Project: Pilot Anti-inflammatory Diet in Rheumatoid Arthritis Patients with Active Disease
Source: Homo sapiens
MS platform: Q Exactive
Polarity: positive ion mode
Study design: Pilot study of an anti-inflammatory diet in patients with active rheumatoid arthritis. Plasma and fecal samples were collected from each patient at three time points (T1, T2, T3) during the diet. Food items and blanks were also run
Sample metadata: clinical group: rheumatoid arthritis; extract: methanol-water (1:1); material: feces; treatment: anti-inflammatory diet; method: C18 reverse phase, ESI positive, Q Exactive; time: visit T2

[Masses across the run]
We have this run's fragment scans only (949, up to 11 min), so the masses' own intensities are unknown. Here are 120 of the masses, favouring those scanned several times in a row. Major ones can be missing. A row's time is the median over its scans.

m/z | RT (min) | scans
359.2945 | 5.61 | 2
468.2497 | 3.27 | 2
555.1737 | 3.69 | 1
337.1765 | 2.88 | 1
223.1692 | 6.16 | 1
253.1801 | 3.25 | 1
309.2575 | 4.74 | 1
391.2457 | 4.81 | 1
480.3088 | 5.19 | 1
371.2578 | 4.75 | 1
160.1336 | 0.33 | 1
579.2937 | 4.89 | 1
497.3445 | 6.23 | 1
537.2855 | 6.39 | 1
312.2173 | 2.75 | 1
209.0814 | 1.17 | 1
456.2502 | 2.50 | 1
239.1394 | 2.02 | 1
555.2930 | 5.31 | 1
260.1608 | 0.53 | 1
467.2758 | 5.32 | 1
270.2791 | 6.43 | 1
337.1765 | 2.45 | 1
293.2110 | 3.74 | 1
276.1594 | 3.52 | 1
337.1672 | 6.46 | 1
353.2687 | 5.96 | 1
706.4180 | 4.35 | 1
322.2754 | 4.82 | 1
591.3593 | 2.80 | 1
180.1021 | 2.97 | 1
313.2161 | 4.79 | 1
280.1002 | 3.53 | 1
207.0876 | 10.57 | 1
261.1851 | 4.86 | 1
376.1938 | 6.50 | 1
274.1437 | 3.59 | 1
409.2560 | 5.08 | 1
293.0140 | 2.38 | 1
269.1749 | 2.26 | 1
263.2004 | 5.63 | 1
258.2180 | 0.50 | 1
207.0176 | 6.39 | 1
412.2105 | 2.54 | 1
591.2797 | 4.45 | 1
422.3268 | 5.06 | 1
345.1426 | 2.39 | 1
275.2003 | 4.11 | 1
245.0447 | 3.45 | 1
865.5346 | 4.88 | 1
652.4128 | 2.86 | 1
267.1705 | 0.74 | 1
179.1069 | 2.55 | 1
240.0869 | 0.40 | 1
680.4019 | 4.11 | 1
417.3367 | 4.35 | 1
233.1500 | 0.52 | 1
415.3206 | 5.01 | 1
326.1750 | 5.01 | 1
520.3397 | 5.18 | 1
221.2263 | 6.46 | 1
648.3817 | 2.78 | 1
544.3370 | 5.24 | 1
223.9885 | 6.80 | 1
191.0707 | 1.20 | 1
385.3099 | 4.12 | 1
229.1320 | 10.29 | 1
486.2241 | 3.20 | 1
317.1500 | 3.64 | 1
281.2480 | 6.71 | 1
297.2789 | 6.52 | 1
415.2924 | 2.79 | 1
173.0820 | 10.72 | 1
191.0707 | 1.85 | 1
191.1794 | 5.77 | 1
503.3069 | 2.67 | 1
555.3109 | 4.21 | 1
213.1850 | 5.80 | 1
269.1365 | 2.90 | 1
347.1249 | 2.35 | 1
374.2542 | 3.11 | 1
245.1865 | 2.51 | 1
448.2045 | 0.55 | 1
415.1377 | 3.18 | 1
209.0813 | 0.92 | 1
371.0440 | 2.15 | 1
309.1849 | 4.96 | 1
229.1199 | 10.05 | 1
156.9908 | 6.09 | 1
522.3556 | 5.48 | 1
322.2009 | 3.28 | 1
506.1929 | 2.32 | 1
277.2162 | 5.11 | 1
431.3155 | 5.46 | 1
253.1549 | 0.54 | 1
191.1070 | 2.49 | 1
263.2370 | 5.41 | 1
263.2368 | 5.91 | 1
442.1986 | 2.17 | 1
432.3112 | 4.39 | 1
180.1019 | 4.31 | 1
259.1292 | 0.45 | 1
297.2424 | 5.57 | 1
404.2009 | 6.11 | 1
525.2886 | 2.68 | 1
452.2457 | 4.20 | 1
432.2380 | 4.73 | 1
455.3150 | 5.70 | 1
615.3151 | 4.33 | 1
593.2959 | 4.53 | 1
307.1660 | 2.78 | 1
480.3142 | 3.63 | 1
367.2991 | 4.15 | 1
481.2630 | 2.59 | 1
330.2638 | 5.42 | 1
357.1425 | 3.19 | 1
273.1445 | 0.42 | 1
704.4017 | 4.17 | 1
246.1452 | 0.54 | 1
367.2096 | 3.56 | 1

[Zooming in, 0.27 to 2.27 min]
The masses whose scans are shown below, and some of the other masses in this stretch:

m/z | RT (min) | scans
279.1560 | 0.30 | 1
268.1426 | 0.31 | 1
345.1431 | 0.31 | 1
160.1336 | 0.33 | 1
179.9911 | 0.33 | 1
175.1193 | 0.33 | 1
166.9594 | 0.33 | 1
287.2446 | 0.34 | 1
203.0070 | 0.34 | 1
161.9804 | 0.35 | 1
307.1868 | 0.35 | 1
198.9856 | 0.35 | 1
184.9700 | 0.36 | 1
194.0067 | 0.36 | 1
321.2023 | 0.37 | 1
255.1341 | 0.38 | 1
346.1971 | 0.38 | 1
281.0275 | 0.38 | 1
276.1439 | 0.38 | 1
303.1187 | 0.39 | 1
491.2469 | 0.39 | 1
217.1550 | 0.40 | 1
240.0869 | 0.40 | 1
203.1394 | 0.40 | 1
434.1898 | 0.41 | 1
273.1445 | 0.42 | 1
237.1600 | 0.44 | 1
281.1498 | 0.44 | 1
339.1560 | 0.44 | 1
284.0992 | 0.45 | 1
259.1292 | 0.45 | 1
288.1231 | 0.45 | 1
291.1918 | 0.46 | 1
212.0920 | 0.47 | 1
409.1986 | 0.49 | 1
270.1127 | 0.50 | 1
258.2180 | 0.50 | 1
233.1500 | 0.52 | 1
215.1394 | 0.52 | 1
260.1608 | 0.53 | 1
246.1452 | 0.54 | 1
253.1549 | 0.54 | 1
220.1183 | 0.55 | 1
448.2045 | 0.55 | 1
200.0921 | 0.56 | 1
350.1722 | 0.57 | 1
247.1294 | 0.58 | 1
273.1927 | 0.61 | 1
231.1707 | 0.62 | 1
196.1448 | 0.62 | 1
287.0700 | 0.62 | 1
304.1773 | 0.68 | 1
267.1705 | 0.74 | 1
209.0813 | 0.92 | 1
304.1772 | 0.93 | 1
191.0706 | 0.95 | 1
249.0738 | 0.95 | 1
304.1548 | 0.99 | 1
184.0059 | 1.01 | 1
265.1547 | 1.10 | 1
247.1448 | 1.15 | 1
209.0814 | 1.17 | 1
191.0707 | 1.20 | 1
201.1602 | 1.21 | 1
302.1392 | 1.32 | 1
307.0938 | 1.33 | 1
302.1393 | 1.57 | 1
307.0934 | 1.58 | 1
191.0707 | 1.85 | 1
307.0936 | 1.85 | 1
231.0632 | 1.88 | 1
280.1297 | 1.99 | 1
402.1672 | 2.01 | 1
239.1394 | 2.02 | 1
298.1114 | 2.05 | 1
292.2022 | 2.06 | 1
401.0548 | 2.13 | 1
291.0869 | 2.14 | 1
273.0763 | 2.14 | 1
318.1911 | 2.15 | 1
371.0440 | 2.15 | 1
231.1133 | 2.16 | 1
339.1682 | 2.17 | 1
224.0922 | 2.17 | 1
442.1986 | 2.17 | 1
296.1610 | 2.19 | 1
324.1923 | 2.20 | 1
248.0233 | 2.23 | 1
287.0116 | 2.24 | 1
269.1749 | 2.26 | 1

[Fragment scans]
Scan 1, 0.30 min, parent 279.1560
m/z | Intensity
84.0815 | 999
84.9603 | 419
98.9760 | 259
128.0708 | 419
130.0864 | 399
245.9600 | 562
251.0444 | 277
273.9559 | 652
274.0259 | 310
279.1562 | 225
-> [M+H]+ of C11H22N2O6; best candidate, uncertain: NC(CCCCNCC(=O)C(O)C(O)CO)C(=O)O.

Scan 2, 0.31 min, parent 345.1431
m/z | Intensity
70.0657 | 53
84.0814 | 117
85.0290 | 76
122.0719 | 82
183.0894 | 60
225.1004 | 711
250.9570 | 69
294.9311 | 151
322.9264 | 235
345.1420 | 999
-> Low-mass fragments fit 122.0719 C6H8N3+, 85.0290 C4H5O2+, 84.0814 C5H10N+, 70.0657 C4H8N+.

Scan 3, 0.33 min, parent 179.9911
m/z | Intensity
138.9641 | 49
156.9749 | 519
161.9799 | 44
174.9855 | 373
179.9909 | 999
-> Reads as inorganic or metal-containing ion.

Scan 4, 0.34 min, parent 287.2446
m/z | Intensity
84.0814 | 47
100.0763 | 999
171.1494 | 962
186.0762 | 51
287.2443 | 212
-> [M+H]+ of C14H30N4O2, probably N1,N12-Diacetylspermine, CC(=O)NCCCNCCCCNCCCNC(C)=O. Likely class: Carboximidic acids and derivatives.
Ranked candidates for C14H30N4O2 [M+H]+:
  N1,N12-Diacetylspermine, CC(=O)NCCCNCCCCNCCCNC(C)=O, p=0.72
  something else, p=0.28
Assigned peaks:
  84.0814 = C5H10N+
  100.0763 = C5H10NO+ (piece *CCCNC(C)=O)
  171.1494 = C9H19N2O+ (piece *CCCCNCCCNC(C)=O)
  287.2443 = C14H31N4O2+ (precursor)

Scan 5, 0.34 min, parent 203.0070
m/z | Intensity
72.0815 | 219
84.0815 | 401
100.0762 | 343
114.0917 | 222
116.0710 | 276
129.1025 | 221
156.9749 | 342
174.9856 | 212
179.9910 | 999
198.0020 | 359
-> Not annotated.

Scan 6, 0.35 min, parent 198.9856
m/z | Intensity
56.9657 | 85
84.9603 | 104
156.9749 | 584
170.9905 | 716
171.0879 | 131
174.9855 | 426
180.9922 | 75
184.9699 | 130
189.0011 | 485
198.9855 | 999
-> Likely calcium adduct ion: CaC5H7N2O2S+.

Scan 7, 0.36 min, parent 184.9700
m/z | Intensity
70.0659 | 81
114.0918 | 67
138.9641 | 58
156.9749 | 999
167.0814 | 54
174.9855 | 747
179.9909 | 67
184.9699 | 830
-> Reads as inorganic or metal-containing ion.

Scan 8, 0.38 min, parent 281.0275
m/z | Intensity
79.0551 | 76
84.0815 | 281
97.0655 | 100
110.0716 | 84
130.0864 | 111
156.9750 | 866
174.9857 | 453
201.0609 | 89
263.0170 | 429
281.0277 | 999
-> Mass differences fit H2O to 263.0170, HPO3 to 201.0609. Low-mass fragments fit 97.0655 C6H9O+, 79.0551 C6H7+.

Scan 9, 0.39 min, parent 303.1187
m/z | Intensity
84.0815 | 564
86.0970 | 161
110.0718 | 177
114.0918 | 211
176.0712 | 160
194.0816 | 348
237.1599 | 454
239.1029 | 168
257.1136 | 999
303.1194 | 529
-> Ion C12H19N2O7+, likely [M+H]+ of C12H18N2O7; structure open. Likely class: Carboxylic acids and derivatives.
Assigned peaks:
  84.0815 = C5H10N+
  86.0970 = C5H12N+
  114.0918 = C6H12NO+
  176.0712 = C10H10NO2+
  194.0816 = C10H12NO3+
  239.1029 = C11H15N2O4+ (CH2O2 + H2O lost)
  257.1136 = C11H17N2O5+ (CH2O2 lost)
  303.1194 = C12H19N2O7+ (precursor)

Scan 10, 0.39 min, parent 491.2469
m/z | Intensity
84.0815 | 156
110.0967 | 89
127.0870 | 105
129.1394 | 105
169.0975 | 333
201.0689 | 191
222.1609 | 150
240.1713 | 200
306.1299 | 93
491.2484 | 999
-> Low-mass fragments fit 129.1394 C7H17N2+, 127.0870 C6H11N2O+, 110.0967 C7H12N+, 84.0815 C5H10N+.

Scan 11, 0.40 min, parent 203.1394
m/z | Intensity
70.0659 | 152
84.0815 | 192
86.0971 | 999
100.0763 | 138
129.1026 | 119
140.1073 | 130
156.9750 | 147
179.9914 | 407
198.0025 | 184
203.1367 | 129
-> Ion C9H19N2O3+, likely [M+H]+ of C9H18N2O3; structure open. Likely class: Carboxylic acids and derivatives.
Assigned peaks:
  70.0659 = C4H8N+
  84.0815 = C5H10N+
  86.0971 = C5H12N+
  100.0763 = C5H10NO+
  129.1026 = C6H13N2O+ (C3H6O2 lost)
  140.1073 = C8H14NO+ (CH5NO2 lost)

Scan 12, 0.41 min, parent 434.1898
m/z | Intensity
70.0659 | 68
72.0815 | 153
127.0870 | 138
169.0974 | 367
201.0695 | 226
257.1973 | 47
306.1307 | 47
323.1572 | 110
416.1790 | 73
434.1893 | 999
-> Ion C17H32N5O4S2+, likely [M+H]+ of C17H31N5O4S2; structure open. Likely class: Carboxylic acids and derivatives.
Assigned peaks:
  70.0659 = C4H8N+
  72.0815 = C4H10N+
  127.0870 = C6H11N2O+
  169.0974 = C8H13N2O2+
  201.0695 = C8H13N2O2S+
  257.1973 = C12H25N4O2+
  306.1307 = C12H24N3O2S2+
  323.1572 = C12H27N4O2S2+
  416.1790 = C17H30N5O3S2+ (H2O lost)
  434.1893 = C17H32N5O4S2+ (precursor)

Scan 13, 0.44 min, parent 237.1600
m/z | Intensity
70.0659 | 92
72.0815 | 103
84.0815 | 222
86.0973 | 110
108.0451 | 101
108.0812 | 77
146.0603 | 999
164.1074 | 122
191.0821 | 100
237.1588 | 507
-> Ranked ion formulas (unconfirmed): C13H21N2O2+, score 0.22. Low-mass fragments fit 164.1074 C10H14NO+, 108.0812 C7H10N+, 108.0451 C6H6NO+, 86.0973 C5H12N+, 84.0815 C5H10N+, 72.0815 C4H10N+, 70.0659 C4H8N+.

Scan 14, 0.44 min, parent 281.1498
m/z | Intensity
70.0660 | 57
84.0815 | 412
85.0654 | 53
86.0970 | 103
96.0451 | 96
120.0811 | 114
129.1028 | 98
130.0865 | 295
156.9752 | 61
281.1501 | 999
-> Ion formula probably C14H21N2O4+.
Assigned peaks:
  70.0660 = C4H8N+
  84.0815 = C5H10N+
  85.0654 = C5H9O+
  86.0970 = C5H12N+
  96.0451 = C5H6NO+
  120.0811 = C8H10N+
  129.1028 = C6H13N2O+
  130.0865 = C6H12NO2+
  281.1501 = C14H21N2O4+ (precursor)

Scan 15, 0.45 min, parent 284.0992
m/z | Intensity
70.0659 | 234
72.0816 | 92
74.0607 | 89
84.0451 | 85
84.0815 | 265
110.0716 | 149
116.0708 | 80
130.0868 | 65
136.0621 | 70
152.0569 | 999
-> [M+H]+ of C10H13N5O5; best candidate, uncertain: Guanosine, Nc1nc2c(ncn2C2OC(CO)C(O)C2O)c(=O)[nH]1. Likely class: Purine nucleosides.
Ranked candidates for C10H13N5O5 [M+H]+:
  Guanosine, Nc1nc2c(ncn2C2OC(CO)C(O)C2O)c(=O)[nH]1, p=0.63
  something else, p=0.37
Assigned peaks:
  70.0659 = C4H8N+
  72.0816 = C4H10N+
  74.0607 = C3H8NO+
  84.0451 = C4H6NO+
  84.0815 = C5H10N+
  110.0716 = C5H8N3+
  116.0708 = C5H10NO2+
  130.0868 = C6H12NO2+
  136.0621 = C5H6N5+
  152.0569 = C5H6N5O+

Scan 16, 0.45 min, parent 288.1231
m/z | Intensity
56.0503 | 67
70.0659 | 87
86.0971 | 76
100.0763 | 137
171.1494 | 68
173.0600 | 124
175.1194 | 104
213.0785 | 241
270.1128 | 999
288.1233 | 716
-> [M+H]+ of C16H17NO4; a weak lead is Noroxymorphone, O=C1CCC2(O)C3Cc4ccc(O)c5c4C2(CCN3)C1O5 or something close to it.
Ranked candidates for C16H17NO4 [M+H]+:
  Noroxymorphone, O=C1CCC2(O)C3Cc4ccc(O)c5c4C2(CCN3)C1O5, p=0.41
  CCNC1Cc2ccc(O)c3c2C2C(O3)C(=O)C=CC12O, p=0.09
  CC1NC2CC34c5c2ccc(O)c5OC3C(=O)CCC14O, p=0.05
  something else, p=0.45
Assigned peaks:
  56.0503 = C3H6N+
  70.0659 = C4H8N+
  86.0971 = C5H12N+
  100.0763 = C5H10NO+
  173.0600 = C11H9O2+
  213.0785 = C13H11NO2+•
  270.1128 = C16H16NO3+ (H2O lost)
  288.1233 = C16H18NO4+ (precursor)

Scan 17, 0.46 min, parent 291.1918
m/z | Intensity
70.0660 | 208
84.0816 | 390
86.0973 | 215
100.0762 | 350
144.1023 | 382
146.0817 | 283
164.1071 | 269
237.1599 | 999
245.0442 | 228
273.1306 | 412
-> Ion formula probably C13H27N2O5+. Another ion of the same compound would help confirm this.
Assigned peaks:
  70.0660 = C4H8N+
  84.0816 = C5H10N+
  86.0973 = C5H12N+
  100.0762 = C5H10NO+
  144.1023 = C7H14NO2+
  146.0817 = C6H12NO3+
  164.1071 = C10H14NO+
  237.1599 = C13H21N2O2+ (3 H2O lost)

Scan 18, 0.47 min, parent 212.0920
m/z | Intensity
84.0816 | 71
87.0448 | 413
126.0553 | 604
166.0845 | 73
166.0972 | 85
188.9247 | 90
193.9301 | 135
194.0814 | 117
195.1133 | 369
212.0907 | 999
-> Mass differences fit H2O to 194.0814. Low-mass fragments fit 126.0553 C6H8NO2+, 87.0448 C4H7O2+, 84.0816 C5H10N+.

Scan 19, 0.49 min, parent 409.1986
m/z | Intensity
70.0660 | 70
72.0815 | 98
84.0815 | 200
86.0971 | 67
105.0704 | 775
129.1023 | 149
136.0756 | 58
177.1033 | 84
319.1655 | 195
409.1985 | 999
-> Low-mass fragments fit 105.0704 C8H9+, 86.0971 C5H12N+, 84.0815 C5H10N+, 72.0815 C4H10N+, 70.0660 C4H8N+.

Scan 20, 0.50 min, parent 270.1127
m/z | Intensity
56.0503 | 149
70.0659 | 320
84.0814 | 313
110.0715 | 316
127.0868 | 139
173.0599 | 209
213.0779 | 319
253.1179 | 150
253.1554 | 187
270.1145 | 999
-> Ion formula C16H16NO3+; adduct and structure open. Another ion of the same compound would help confirm this.

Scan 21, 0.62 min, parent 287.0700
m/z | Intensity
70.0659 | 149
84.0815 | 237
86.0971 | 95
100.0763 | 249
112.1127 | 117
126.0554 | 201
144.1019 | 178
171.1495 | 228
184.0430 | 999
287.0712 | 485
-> Ion formula C11H15N2O5S+; adduct and structure open. A better scan would help confirm this.
Assigned peaks:
  70.0659 = C4H8N+
  84.0815 = C5H10N+
  86.0971 = C5H12N+
  100.0763 = C5H10NO+
  126.0554 = C6H8NO2+
  184.0430 = C8H10NO2S+
  287.0712 = C11H15N2O5S+ (precursor)

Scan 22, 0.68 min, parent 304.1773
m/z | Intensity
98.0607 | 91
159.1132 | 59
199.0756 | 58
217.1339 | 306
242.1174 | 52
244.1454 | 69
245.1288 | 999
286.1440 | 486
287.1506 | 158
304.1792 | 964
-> Likely N=C(N)NCCCC1NC(=O)C(Cc2ccccc2)NC1=O or a close isomer (C15H21N5O2, [M+H]+). Likely class: Carboxylic acids and derivatives.
Assigned peaks:
  98.0607 = C5H8NO+
  159.1132 = C7H15N2O2+
  217.1339 = C13H17N2O+ (C2H5N3O lost)
  244.1454 = C14H18N3O+ (CH4N2O lost)
  245.1288 = C14H17N2O2+ (CH5N3 lost)
  286.1440 = C15H18N4O2+•
  287.1506 = C15H19N4O2+ (NH3 lost)
  304.1792 = C15H22N5O2+ (precursor)

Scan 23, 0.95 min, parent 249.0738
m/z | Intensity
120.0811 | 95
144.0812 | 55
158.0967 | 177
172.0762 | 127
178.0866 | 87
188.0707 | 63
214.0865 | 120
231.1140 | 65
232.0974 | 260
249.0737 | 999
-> Low-mass fragments fit 144.0812 C10H10N+.

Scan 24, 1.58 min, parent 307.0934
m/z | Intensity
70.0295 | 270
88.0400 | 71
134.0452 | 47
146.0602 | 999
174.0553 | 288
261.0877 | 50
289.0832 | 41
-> [M+H]+ of C14H14N2O6; best candidate, uncertain: 2-oxindole-3-acetyl-aspartic acid, O=C(O)CC(NC(=O)CC1C(=O)Nc2ccccc21)C(=O)O. Likely class: Carboxylic acids and derivatives.
Ranked candidates for C14H14N2O6 [M+H]+:
  2-oxindole-3-acetyl-aspartic acid, O=C(O)CC(NC(=O)CC1C(=O)Nc2ccccc21)C(=O)O, p=0.68
  something else, p=0.32
Assigned peaks:
  70.0295 = C3H4NO+
  88.0400 = C3H6NO2+
  134.0452 = C4H8NO4+
  146.0602 = C9H8NO+
  174.0553 = C10H8NO2+
  261.0877 = C13H13N2O4+ (CH2O2 lost)
  289.0832 = C14H13N2O5+ (H2O lost)

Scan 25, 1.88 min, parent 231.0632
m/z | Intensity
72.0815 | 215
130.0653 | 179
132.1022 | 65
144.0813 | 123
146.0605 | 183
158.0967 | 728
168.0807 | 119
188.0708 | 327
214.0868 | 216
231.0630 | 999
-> Ion formula probably C11H12NaO4+. Another ion of the same compound would help confirm this. Some main peaks are unassigned, so the spectrum may be mixed.

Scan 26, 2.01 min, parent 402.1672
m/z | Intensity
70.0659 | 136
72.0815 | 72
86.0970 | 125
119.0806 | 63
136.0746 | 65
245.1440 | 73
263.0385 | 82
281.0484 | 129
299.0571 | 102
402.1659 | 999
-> Ion formula probably C15H29N3NaO6S+. Another ion of the same compound would help confirm this.
Assigned peaks:
  70.0659 = C4H8N+
  72.0815 = C4H10N+
  86.0970 = C5H12N+
  136.0746 = C6H11NNaO+
  299.0571 = C11H16NaO6S+
  402.1659 = C15H29N3NaO6S+ (precursor)

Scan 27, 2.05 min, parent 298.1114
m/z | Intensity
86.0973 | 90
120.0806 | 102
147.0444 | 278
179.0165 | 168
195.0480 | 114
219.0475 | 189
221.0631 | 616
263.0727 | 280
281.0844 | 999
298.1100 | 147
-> Ion formula probably C14H20NO4S+.
Assigned peaks:
  86.0973 = C5H12N+
  120.0806 = C8H10N+
  147.0444 = C9H7O2+
  179.0165 = C9H7O2S+
  195.0480 = C10H11O2S+
  219.0475 = C12H11O2S+
  221.0631 = C12H13O2S+ (C2H7NO2 lost)
  281.0844 = C14H17O4S+ (NH3 lost)
  298.1100 = C14H20NO4S+ (precursor)

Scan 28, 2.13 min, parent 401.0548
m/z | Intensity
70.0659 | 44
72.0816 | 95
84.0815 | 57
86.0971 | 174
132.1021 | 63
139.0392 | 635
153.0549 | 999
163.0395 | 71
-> Ranked ion formulas (unconfirmed): C11H14N4NaO11+, score 0.35. Low-mass fragments fit 153.0549 C8H9O3+, 139.0392 C7H7O3+, 132.1021 C6H14NO2+, 86.0971 C5H12N+, 84.0815 C5H10N+, 72.0816 C4H10N+.

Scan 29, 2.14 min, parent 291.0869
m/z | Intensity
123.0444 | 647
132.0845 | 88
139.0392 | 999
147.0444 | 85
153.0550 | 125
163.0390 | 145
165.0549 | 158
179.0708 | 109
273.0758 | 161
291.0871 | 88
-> Formula C15H14O6, ion [M+H]+. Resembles epicatechin (Oc1cc(O)c2c(c1)OC(c1ccc(O)c(O)c1)C(O)C2) but not peak for peak; possibly an isomer. Could also be 3`,4,4`,5,7-Pentahydroxyflavan (Oc1cc(O)c2c(c1)OC(c1ccc(O)c(O)c1)CC2O). Compound class: Flavonoids.
Assigned peaks:
  123.0444 = C7H7O2+
  139.0392 = C7H7O3+
  147.0444 = C9H7O2+
  153.0550 = C8H9O3+
  163.0390 = C9H7O3+
  165.0549 = C9H9O3+
  179.0708 = C10H11O3+
  273.0758 = C15H13O5+ (H2O lost)
  291.0871 = C15H15O6+ (precursor)

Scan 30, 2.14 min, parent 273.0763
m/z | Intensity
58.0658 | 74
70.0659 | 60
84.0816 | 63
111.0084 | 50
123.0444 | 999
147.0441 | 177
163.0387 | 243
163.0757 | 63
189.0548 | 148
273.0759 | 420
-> Elutes with scan 29, and together they fit one molecule, C15H14O6, as [M+H]+ there and [M+H-H2O]+ here. The ion is then C15H13O5+.
Assigned peaks:
  111.0084 = C5H3O3+
  123.0444 = C7H7O2+
  147.0441 = C9H7O2+
  163.0387 = C9H7O3+
  189.0548 = C11H9O3+ (C4H4O2 lost)
  273.0759 = C15H13O5+ (precursor)

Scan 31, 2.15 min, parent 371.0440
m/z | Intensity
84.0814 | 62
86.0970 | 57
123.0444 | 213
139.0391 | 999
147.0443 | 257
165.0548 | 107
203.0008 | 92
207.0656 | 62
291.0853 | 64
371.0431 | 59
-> Ion C15H15O9S+, likely [M+H]+ of C15H14O9S; structure open. Likely class: Flavonoids.
Ranked candidates for C15H14O9S [M+H]+:
  Catechin 3'-sulfate, O=S(=O)(O)Oc1cc(C2Oc3cc(O)cc(O)c3CC2O)ccc1O, p=0.06
  Catechin 4'-sulfate, O=S(=O)(O)Oc1ccc(C2Oc3cc(O)cc(O)c3CC2O)cc1O, p=0.04
  something else, p=0.90
Assigned peaks:
  123.0444 = C7H7O2+
  139.0391 = C7H7O3+
  147.0443 = C9H7O2+
  165.0548 = C9H9O3+
  203.0008 = C7H7O5S+
  207.0656 = C11H11O4+
  371.0431 = C15H15O9S+ (precursor)

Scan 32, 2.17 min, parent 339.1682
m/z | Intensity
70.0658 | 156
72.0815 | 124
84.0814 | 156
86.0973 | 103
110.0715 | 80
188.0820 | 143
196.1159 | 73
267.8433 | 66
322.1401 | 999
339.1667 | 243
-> Low-mass fragments fit 110.0715 C5H8N3+, 86.0973 C5H12N+, 84.0814 C5H10N+, 72.0815 C4H10N+, 70.0658 C4H8N+.

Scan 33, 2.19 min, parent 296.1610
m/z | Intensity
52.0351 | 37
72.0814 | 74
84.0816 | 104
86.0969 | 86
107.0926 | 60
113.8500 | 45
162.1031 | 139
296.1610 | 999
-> Ion formula probably C14H22N3O4+. Another ion of the same compound would help confirm this.
Assigned peaks:
  72.0814 = C4H10N+
  84.0816 = C5H10N+
  86.0969 = C5H12N+
  162.1031 = C9H12N3+
  296.1610 = C14H22N3O4+ (precursor)

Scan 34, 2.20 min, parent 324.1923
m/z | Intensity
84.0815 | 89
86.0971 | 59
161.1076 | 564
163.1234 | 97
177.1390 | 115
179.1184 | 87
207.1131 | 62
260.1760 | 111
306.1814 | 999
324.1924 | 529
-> Ion formula probably C16H26N3O4+. A better scan would help confirm this.
Assigned peaks:
  84.0815 = C5H10N+
  86.0971 = C5H12N+
  161.1076 = C10H13N2+
  163.1234 = C10H15N2+
  177.1390 = C11H17N2+
  179.1184 = C10H15N2O+
  207.1131 = C11H15N2O2+
  260.1760 = C15H22N3O+ (CH2O2 + H2O lost)
  306.1814 = C16H24N3O3+ (H2O lost)
  324.1924 = C16H26N3O4+ (precursor)

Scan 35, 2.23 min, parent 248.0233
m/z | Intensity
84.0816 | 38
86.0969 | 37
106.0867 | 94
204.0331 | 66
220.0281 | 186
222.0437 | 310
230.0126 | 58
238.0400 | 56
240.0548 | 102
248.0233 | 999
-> Likely calcium adduct ion: CaC10H10NO4+.

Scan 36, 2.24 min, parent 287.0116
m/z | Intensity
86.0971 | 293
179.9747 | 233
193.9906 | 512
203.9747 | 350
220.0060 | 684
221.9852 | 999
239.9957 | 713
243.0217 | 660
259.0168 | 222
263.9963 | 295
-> Likely iron adduct ion: FeC12H11N2O3+.

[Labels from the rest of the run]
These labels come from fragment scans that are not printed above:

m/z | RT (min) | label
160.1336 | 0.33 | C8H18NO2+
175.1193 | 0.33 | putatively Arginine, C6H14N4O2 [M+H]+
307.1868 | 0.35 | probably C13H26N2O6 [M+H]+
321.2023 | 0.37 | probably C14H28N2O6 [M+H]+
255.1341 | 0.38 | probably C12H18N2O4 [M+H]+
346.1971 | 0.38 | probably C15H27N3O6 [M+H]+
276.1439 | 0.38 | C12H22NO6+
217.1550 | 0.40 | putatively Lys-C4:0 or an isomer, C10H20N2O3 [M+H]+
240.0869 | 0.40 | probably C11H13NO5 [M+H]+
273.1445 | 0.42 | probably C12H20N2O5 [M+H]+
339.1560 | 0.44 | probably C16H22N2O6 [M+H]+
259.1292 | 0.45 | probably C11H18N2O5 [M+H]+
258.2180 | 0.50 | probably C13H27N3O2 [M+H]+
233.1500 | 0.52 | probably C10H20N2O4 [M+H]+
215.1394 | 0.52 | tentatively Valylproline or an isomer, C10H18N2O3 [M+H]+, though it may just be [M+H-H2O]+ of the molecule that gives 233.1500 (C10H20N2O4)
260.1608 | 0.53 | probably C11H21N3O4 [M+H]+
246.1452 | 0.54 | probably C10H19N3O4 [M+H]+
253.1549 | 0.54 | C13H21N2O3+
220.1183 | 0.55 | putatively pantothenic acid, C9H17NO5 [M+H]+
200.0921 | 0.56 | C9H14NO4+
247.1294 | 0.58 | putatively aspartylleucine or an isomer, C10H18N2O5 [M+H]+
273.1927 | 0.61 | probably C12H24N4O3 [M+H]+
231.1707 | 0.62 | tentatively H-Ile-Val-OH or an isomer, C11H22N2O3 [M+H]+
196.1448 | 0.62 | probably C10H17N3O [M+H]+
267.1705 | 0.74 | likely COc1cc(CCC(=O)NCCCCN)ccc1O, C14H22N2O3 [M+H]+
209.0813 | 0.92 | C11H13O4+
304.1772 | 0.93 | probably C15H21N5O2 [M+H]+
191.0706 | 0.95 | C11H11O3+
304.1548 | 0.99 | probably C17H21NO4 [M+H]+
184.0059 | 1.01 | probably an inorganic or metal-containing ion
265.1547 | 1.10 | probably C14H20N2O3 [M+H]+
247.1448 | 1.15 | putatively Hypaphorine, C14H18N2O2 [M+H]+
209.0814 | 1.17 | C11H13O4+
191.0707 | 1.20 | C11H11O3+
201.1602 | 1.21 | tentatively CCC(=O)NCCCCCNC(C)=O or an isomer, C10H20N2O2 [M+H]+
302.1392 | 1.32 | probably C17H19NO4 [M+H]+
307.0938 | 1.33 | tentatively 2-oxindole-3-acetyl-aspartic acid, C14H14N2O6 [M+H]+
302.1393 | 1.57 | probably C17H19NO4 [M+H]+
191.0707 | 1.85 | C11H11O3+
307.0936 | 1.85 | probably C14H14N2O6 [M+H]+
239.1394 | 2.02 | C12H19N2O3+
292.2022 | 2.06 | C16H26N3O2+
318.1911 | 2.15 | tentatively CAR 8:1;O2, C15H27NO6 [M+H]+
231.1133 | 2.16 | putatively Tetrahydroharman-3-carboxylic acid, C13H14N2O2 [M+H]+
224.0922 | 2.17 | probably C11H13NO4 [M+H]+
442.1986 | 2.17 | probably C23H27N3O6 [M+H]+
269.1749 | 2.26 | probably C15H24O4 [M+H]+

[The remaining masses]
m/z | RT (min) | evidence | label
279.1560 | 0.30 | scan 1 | tentatively NC(CCCCNCC(=O)C(O)C(O)CO)C(=O)O, C11H22N2O6 [M+H]+
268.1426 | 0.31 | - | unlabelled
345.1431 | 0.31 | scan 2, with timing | probably [M+K]+ of the molecule that gives 307.1868 (C13H26N2O6)
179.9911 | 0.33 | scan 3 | probably an inorganic or metal-containing ion
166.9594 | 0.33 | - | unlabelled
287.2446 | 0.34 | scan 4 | likely N1,N12-Diacetylspermine, C14H30N4O2 [M+H]+
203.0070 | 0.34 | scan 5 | unlabelled
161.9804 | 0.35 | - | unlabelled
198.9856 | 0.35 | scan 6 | probably a calcium adduct ion
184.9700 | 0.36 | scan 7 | probably an inorganic or metal-containing ion
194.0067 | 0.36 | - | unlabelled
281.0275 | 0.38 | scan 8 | unlabelled
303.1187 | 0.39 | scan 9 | probably C12H18N2O7 [M+H]+
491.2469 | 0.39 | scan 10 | unlabelled
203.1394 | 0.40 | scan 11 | probably C9H18N2O3 [M+H]+
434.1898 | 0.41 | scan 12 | probably C17H31N5O4S2 [M+H]+
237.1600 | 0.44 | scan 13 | unlabelled
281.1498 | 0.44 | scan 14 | tentatively C14H21N2O4+
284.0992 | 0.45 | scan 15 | tentatively Guanosine, C10H13N5O5 [M+H]+
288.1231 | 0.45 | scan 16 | tentatively Noroxymorphone or an isomer, C16H17NO4 [M+H]+
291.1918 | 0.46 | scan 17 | tentatively C13H27N2O5+
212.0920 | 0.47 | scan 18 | unlabelled
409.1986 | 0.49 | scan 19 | unlabelled
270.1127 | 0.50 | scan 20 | probably C16H16NO3+
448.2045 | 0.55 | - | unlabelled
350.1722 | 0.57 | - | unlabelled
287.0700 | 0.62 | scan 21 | probably C11H15N2O5S+
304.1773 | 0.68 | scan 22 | likely N=C(N)NCCCC1NC(=O)C(Cc2ccccc2)NC1=O or an isomer, C15H21N5O2 [M+H]+
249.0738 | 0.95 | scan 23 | unlabelled
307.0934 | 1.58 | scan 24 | tentatively 2-oxindole-3-acetyl-aspartic acid, C14H14N2O6 [M+H]+
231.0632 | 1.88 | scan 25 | tentatively C11H12NaO4+ (the spectrum may be mixed)
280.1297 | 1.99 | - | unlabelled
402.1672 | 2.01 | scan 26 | tentatively C15H29N3NaO6S+
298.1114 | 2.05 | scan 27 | tentatively C14H20NO4S+
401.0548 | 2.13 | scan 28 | unlabelled
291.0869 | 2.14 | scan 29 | tentatively epicatechin or an isomer, C15H14O6 [M+H]+
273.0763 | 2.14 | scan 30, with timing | probably [M+H-H2O]+ of the molecule that gives 291.0869 (tentatively epicatechin or an isomer)
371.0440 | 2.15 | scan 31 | probably C15H14O9S [M+H]+
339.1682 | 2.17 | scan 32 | unlabelled
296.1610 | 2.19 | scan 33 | tentatively C14H22N3O4+
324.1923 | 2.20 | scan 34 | tentatively C16H26N3O4+
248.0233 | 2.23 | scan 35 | probably a calcium adduct ion
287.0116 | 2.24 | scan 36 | probably an iron adduct ion

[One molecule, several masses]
- At 0.35 min, 2 masses probably come from one molecule, C13H26N2O6: 307.1868 [M+H]+ and 345.1431 [M+K]+.
- At 2.14 min, 2 masses probably come from one molecule, tentatively epicatechin or an isomer (C15H14O6): 291.0869 [M+H]+ and 273.0763 [M+H-H2O]+.